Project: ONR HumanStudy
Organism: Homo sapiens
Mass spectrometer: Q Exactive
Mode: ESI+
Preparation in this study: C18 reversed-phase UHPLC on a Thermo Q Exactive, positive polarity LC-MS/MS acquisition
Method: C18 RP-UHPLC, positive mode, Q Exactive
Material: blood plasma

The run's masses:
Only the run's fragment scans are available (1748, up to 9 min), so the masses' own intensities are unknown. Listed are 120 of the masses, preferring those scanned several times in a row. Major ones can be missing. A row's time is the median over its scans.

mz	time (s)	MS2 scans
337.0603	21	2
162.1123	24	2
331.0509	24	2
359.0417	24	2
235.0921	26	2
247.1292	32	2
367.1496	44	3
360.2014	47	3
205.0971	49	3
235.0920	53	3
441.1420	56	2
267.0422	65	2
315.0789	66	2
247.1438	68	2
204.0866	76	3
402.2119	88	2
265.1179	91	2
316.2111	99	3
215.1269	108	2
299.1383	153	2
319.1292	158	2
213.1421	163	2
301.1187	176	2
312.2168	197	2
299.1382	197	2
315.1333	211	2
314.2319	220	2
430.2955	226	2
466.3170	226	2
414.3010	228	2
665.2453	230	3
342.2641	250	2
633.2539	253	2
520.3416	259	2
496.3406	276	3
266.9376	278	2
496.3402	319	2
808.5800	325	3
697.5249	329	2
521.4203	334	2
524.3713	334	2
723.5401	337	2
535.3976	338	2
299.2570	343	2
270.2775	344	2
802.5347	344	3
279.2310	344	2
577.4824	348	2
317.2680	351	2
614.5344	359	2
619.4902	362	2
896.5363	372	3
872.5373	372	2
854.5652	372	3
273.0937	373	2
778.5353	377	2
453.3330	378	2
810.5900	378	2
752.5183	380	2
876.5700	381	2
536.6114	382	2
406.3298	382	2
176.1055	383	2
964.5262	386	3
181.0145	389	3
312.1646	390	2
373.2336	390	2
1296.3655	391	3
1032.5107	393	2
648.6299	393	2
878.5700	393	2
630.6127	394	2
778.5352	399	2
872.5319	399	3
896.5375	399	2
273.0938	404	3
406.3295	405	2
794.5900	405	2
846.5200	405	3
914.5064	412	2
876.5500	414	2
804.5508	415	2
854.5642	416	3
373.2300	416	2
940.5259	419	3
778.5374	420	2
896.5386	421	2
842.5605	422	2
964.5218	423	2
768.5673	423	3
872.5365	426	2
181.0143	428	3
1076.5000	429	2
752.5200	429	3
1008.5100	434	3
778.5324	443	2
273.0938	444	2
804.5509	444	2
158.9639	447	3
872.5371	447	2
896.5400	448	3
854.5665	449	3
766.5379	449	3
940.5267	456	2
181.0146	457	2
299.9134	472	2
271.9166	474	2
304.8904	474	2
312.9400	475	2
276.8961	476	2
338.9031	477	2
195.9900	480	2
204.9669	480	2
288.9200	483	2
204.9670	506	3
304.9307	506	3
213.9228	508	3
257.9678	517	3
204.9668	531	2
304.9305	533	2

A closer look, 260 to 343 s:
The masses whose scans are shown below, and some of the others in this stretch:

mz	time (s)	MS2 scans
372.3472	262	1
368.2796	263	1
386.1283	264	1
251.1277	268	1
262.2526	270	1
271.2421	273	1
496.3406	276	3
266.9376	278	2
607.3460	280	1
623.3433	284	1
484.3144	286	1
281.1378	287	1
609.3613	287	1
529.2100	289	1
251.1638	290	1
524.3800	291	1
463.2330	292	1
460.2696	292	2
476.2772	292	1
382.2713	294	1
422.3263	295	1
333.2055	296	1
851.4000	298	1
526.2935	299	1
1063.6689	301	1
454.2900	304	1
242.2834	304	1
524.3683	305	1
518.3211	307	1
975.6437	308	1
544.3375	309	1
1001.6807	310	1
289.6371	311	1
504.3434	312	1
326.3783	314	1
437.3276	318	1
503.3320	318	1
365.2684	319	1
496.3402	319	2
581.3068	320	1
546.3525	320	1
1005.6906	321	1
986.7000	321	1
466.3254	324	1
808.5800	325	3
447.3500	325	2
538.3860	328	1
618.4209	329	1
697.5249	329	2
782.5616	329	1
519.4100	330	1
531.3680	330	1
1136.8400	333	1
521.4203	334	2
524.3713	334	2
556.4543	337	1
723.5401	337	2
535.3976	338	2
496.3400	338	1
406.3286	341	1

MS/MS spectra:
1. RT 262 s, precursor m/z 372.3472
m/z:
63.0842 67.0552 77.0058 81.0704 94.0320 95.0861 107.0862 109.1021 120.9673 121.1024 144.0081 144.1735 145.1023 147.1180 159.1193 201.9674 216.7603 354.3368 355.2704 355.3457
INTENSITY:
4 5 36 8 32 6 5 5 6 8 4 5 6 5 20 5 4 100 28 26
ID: Ion formula C22H46NO3+; adduct and structure open.
Assigned peaks: 67.0552 = C5H7+; 81.0704 = C6H9+; 95.0861 = C7H11+; 107.0862 = C8H11+; 109.1021 = C8H13+; 354.3368 = C22H44NO2+ (H2O lost)

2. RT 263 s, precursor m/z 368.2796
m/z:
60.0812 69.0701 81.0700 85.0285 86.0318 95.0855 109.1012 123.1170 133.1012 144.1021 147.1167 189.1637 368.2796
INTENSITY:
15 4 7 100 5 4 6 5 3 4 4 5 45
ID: Ion formula C21H38NO4+; adduct and structure open. Class: Fatty Acyls.
Assigned peaks: 60.0812 = C3H10N+; 81.0700 = C6H9+; 85.0285 = C4H5O2+; 95.0855 = C7H11+; 109.1012 = C8H13+; 123.1170 = C9H15+; 147.1167 = C11H15+; 189.1637 = C14H21+; 368.2796 = C21H38NO4+ (precursor)

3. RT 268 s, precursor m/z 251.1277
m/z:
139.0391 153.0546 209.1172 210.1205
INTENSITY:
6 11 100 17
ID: Ion formula C14H19O4+; adduct and structure open.
Candidates, with the chance of each: CCCCCc1oc(CCC(=O)O)c(C(=O)O)c1C as [M+H-H2O]+ (0.12); (7-methoxy-2,2-dimethyl-3,4-dihydrochromen-6-yl) acetate, COc1cc2c(cc1OC(C)=O)CCC(C)(C)O2 as [M+H]+ (0.10); none of these (0.78)
Assigned peaks: 139.0391 = C7H7O3+; 153.0546 = C8H9O3+ (C6H10O lost); 209.1172 = C12H17O3+ (C2H2O lost)

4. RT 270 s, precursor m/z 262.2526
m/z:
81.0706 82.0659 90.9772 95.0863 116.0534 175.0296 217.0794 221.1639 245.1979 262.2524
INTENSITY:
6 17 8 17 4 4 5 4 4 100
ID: Ion formula C18H32N+; adduct and structure open.
Candidates, with the chance of each: CC1=CC(=NC2CC(C)CC(C)(C)C2)CC(C)(C)C1 as [M+H]+ (0.11); C=CCC1CC2C(CCC)CC(CC)C3CCC1N32 as [M+H]+ (0.11); CC1CCCCCCCC(C)C(C)C2=NC1CC=C2 as [M+H]+ (0.05); CCCCC1CCC2(C)C3=C(CCC3)CC[N+]2(C)C1 as [M]+ (0.03); none of these (0.70)
Assigned peaks: 81.0706 = C6H9+; 82.0659 = C5H8N+; 95.0863 = C7H11+; 262.2524 = C18H32N+ (precursor)

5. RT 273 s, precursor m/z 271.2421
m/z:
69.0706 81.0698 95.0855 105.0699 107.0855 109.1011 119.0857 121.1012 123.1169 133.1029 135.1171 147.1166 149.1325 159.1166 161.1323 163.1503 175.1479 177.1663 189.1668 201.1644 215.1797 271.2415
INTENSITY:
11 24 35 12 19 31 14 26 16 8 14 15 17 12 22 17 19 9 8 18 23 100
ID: Ion formula C20H31+; adduct and structure open.
Assigned peaks: 69.0706 = C5H9+; 81.0698 = C6H9+; 95.0855 = C7H11+; 105.0699 = C8H9+; 107.0855 = C8H11+; 109.1011 = C8H13+; 119.0857 = C9H11+; 121.1012 = C9H13+; 123.1169 = C9H15+; 135.1171 = C10H15+; 147.1166 = C11H15+; 149.1325 = C11H17+; 159.1166 = C12H15+; 161.1323 = C12H17+; 175.1479 = C13H19+ (C7H12 lost); 201.1644 = C15H21+ (C5H10 lost); 215.1797 = C16H23+ (C4H8 lost); 271.2415 = C20H31+ (precursor)

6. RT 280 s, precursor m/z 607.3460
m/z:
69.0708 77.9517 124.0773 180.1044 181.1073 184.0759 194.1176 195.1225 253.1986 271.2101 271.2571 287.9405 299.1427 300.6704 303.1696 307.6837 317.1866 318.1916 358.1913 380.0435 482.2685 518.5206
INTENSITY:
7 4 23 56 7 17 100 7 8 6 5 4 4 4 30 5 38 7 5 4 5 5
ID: Ion C34H47N4O6+, likely [M+H]+ of C34H46N4O6; structure open.
Assigned peaks: 69.0708 = C5H9+; 184.0759 = C12H10NO+; 194.1176 = C11H16NO2+; 303.1696 = C17H23N2O3+; 317.1866 = C18H25N2O3+; 358.1913 = C23H24N3O+; 482.2685 = C32H36NO3+

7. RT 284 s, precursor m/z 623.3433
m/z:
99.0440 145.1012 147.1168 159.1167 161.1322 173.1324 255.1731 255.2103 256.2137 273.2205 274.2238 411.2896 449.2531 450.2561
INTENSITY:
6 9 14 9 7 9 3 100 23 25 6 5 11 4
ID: Ion C33H51O11+, likely [M+H]+ of C33H50O11; structure open. Class: Steroids and steroid derivatives.
Candidates for C33H50O11 [M+H]+, with the chance of each: CC1C2C(CC3C4CCC5CC(OC6OC(C(=O)O)C(O)C(O)C6O)CCC5(C)C4CCC32C)OC12CCC(C(=O)O)CO2 (in silico) (0.14); none of these (0.86)
Assigned peaks: 99.0440 = C5H7O2+; 145.1012 = C11H13+; 147.1168 = C11H15+; 159.1167 = C12H15+; 161.1322 = C12H17+; 173.1324 = C13H17+; 255.2103 = C19H27+; 273.2205 = C19H29O+; 411.2896 = C27H39O3+; 449.2531 = C25H37O7+

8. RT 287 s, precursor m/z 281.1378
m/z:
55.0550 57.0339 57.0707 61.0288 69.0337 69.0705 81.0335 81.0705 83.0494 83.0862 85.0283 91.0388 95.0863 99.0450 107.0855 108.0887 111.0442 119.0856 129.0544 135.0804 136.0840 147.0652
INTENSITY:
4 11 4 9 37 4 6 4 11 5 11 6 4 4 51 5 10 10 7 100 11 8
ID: Ion formula C15H21O5+; adduct and structure open.
Candidates for C15H22O6 [M+H-H2O]+, with the chance of each: Cc1ccc(C2OC(CO)C(O)C(C(O)CO)O2)cc1C (0.27); Cc1ccc(C2OCC(O)C(C(O)C(O)CO)O2)cc1C (0.09); Cc1ccc(C2OCC(O)C(C(O)C(O)CO)O2)c(C)c1 (0.07); none of these (0.57)
Assigned peaks: 55.0550 = C4H7+; 57.0339 = C3H5O+; 57.0707 = C4H9+; 61.0288 = C2H5O2+; 69.0337 = C4H5O+; 81.0335 = C5H5O+; 83.0494 = C5H7O+; 83.0862 = C6H11+; 85.0283 = C4H5O2+; 91.0388 = C3H7O3+; 99.0450 = C5H7O2+; 107.0855 = C8H11+; 111.0442 = C6H7O2+; 119.0856 = C9H11+; 129.0544 = C6H9O3+; 135.0804 = C9H11O+; 147.0652 = C6H11O4+

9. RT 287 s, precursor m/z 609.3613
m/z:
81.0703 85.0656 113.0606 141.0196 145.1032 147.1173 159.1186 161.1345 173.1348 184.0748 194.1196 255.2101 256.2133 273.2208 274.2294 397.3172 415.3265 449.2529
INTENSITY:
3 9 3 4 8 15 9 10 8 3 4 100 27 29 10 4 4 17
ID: Ion C33H53O10+, likely [M+H]+ of C33H52O10; structure open. Class: Steroids and steroid derivatives.
Assigned peaks: 85.0656 = C5H9O+; 147.1173 = C11H15+; 255.2101 = C19H27+; 273.2208 = C19H29O+; 449.2529 = C25H37O7+

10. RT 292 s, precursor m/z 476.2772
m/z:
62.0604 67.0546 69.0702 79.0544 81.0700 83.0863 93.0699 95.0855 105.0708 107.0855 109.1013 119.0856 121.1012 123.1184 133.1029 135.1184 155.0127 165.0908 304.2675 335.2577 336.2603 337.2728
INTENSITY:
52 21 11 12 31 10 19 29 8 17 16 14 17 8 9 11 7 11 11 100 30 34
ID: Fragments are those of a lysophosphatidylethanolamine. Mass fits LPE 18:3, C23H42NO7P, as [M+H]+.
Assigned peaks: 62.0604 = C2H8NO+; 67.0546 = C5H7+; 69.0702 = C5H9+; 79.0544 = C6H7+; 81.0700 = C6H9+; 83.0863 = C6H11+; 93.0699 = C7H9+; 95.0855 = C7H11+; 105.0708 = C8H9+; 107.0855 = C8H11+; 109.1013 = C8H13+; 119.0856 = C9H11+; 121.1012 = C9H13+; 165.0908 = C10H13O2+; 335.2577 = C21H35O3+; 337.2728 = C21H37O3+

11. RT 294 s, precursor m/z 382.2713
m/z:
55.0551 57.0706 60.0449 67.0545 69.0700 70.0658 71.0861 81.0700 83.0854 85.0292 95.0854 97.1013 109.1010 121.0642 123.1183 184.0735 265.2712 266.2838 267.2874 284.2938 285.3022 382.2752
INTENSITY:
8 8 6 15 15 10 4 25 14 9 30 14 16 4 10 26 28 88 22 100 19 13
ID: [M+H]+ of SPBP 18:0;O2, C18H40NO5P.
Assigned peaks: 55.0551 = C4H7+; 57.0706 = C4H9+; 60.0449 = C2H6NO+; 67.0545 = C5H7+; 69.0700 = C5H9+; 70.0658 = C4H8N+; 71.0861 = C5H11+; 81.0700 = C6H9+; 83.0854 = C6H11+; 85.0292 = C4H5O2+; 95.0854 = C7H11+; 97.1013 = C7H13+; 109.1010 = C8H13+; 121.0642 = C8H9O+; 184.0735 = C5H15NO4P+; 284.2938 = C18H38NO+ (H3PO4 lost); 382.2752 = C18H41NO5P+ (precursor)

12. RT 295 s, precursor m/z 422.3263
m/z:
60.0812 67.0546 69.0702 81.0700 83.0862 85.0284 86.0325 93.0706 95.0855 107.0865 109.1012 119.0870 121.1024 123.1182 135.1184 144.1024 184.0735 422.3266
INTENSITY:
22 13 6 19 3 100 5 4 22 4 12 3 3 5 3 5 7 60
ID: Ion formula C25H44NO4+; adduct and structure open. Class: Fatty Acyls.
Assigned peaks: 60.0812 = C3H10N+; 67.0546 = C5H7+; 69.0702 = C5H9+; 81.0700 = C6H9+; 85.0284 = C4H5O2+; 93.0706 = C7H9+; 95.0855 = C7H11+; 109.1012 = C8H13+; 144.1024 = C7H14NO2+; 422.3266 = C25H44NO4+ (precursor)

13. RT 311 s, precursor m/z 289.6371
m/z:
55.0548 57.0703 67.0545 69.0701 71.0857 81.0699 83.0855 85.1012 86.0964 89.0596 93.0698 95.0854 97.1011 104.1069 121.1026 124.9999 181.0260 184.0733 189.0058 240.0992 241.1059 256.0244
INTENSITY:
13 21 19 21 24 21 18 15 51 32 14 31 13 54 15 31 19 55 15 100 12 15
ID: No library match. No confident formula. Fragments with one fitting formula: 89.0596 C4H9O2+, 86.0964 C5H12N+, 85.1012 C6H13+, 83.0855 C6H11+, 81.0699 C6H9+, 71.0857 C5H11+, 69.0701 C5H9+, 67.0545 C5H7+, 57.0703 C4H9+, 55.0548 C4H7+. Possible markers: 89.0596 (polyethylene glycol unit).

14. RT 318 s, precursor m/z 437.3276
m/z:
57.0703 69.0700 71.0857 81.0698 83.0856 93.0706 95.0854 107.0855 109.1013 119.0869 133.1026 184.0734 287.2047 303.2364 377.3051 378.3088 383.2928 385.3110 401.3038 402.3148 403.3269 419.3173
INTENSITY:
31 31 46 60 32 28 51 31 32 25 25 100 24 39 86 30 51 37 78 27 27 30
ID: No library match. No confident formula. Neutral losses: H2O to 419.3173, C2H4O2 to 377.3051. Fragments with one fitting formula: 109.1013 C8H13+, 107.0855 C8H11+, 95.0854 C7H11+, 93.0706 C7H9+, 83.0856 C6H11+, 81.0698 C6H9+, 71.0857 C5H11+, 69.0700 C5H9+, 57.0703 C4H9+.

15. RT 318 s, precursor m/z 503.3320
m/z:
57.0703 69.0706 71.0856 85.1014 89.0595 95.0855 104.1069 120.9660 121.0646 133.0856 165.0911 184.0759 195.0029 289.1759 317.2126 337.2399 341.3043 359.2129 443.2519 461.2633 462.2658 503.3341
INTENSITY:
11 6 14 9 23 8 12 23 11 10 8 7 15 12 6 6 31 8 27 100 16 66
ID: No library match. No confident formula. Fragments with one fitting formula: 104.1069 C5H14NO+, 95.0855 C7H11+, 89.0595 C4H9O2+, 85.1014 C6H13+, 71.0856 C5H11+, 69.0706 C5H9+, 57.0703 C4H9+. Possible markers: 89.0595 (polyethylene glycol unit).

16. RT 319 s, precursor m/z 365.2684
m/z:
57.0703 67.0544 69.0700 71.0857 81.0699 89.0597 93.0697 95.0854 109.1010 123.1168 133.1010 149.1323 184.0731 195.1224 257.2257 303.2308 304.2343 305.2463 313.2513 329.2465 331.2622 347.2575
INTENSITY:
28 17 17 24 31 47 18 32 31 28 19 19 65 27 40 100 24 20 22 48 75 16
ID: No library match. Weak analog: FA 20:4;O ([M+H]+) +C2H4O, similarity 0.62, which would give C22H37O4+. No confident formula. Neutral losses: H2O to 347.2575, 2 H2O to 329.2465, C2H4O2 to 305.2463. Fragments with one fitting formula: 149.1323 C11H17+, 133.1010 C10H13+, 123.1168 C9H15+, 109.1010 C8H13+, 95.0854 C7H11+, 93.0697 C7H9+, 89.0597 C4H9O2+, 81.0699 C6H9+, 71.0857 C5H11+, 69.0700 C5H9+, 67.0544 C5H7+, 57.0703 C4H9+. Possible markers: 89.0597 (polyethylene glycol unit).

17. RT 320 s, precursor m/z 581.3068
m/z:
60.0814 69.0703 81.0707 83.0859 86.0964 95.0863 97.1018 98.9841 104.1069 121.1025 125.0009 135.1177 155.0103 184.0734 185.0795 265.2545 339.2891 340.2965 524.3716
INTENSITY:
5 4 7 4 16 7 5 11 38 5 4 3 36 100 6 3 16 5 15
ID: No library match. No confident formula. Fragments with one fitting formula: 104.1069 C5H14NO+, 95.0863 C7H11+, 86.0964 C5H12N+, 81.0707 C6H9+, 60.0814 C3H10N+. Possible markers: 104.1069 (choline).

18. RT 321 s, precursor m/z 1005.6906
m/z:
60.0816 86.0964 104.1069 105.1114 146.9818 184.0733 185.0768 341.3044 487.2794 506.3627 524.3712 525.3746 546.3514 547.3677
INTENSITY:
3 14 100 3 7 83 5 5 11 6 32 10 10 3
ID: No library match. No confident formula. Fragments with one fitting formula: 104.1069 C5H14NO+, 86.0964 C5H12N+. Possible markers: 104.1069 (choline).

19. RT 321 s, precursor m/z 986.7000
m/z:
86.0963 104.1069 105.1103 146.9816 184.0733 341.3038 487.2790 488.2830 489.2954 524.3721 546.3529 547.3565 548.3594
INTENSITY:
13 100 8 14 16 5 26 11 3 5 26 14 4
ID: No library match. No confident formula. Fragments with one fitting formula: 104.1069 C5H14NO+, 86.0963 C5H12N+. Possible markers: 104.1069 (choline).

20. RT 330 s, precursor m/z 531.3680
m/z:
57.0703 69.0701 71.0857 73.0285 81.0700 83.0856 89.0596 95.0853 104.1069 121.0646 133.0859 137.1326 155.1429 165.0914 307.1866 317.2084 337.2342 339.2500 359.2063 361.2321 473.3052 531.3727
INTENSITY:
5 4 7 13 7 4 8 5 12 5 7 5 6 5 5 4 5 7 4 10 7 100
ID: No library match. No confident formula. Fragments with one fitting formula: 137.1326 C10H17+, 104.1069 C5H14NO+, 95.0853 C7H11+, 89.0596 C4H9O2+, 83.0856 C6H11+, 81.0700 C6H9+, 73.0285 C3H5O2+, 71.0857 C5H11+, 69.0701 C5H9+, 57.0703 C4H9+. Possible markers: 104.1069 (choline), 89.0596 (polyethylene glycol unit).

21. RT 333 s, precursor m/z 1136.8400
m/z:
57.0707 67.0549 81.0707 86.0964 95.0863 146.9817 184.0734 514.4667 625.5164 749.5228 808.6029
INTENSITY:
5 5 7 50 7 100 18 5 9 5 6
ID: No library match. No confident formula. Fragments with one fitting formula: 95.0863 C7H11+, 86.0964 C5H12N+, 81.0707 C6H9+.

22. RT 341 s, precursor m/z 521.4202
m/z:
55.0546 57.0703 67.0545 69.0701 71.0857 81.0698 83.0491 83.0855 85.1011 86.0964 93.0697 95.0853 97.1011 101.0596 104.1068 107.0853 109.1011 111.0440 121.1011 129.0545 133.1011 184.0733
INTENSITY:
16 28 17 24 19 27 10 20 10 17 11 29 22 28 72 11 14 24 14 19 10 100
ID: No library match. No confident formula. Fragments with one fitting formula: 133.1011 C10H13+, 121.1011 C9H13+, 109.1011 C8H13+, 107.0853 C8H11+, 104.1068 C5H14NO+, 97.1011 C7H13+, 95.0853 C7H11+, 93.0697 C7H9+, 86.0964 C5H12N+, 85.1011 C6H13+, 83.0855 C6H11+, 81.0698 C6H9+, 71.0857 C5H11+, 69.0701 C5H9+, 67.0545 C5H7+, 57.0703 C4H9+, 55.0546 C4H7+. Possible markers: 104.1068 (choline).

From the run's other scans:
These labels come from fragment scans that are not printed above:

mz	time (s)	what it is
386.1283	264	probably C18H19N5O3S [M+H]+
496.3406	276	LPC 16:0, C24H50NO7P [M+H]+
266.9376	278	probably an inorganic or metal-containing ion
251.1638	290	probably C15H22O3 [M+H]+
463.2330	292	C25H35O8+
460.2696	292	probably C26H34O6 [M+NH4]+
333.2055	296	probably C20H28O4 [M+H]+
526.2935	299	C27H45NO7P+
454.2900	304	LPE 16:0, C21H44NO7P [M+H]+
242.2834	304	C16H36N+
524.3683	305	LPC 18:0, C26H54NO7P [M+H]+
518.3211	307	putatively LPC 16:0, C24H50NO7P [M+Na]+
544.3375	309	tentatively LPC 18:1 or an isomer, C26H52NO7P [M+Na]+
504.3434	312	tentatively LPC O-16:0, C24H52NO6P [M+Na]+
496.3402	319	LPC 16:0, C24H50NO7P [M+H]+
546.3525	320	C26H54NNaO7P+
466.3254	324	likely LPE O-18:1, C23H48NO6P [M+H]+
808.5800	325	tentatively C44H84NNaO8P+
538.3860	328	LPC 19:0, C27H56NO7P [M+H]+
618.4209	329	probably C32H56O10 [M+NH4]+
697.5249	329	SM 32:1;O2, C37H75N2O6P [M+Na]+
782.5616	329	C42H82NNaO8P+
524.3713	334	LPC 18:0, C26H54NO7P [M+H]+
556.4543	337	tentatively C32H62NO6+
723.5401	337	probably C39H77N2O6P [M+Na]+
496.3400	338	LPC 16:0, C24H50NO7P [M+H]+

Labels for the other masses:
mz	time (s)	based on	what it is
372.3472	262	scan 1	C22H46NO3+
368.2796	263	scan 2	C21H38NO4+
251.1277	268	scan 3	C14H19O4+
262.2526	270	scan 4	C18H32N+
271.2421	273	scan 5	C20H31+
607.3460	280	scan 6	probably C34H46N4O6 [M+H]+
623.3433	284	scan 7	probably C33H50O11 [M+H]+
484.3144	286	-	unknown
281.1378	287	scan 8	C15H21O5+
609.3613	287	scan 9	probably C33H52O10 [M+H]+
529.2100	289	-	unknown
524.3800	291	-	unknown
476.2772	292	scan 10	LPE 18:3, C23H42NO7P [M+H]+
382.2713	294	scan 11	SPBP 18:0;O2, C18H40NO5P [M+H]+
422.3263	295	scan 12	C25H44NO4+
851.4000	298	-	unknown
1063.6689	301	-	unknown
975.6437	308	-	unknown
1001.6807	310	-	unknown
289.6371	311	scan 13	unknown
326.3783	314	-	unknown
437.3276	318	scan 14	unknown
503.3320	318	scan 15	unknown
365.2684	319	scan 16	unknown
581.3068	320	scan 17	unknown
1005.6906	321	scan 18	unknown
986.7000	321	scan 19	unknown
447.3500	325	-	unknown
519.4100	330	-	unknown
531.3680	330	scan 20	unknown
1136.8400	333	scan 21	unknown
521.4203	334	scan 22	unknown
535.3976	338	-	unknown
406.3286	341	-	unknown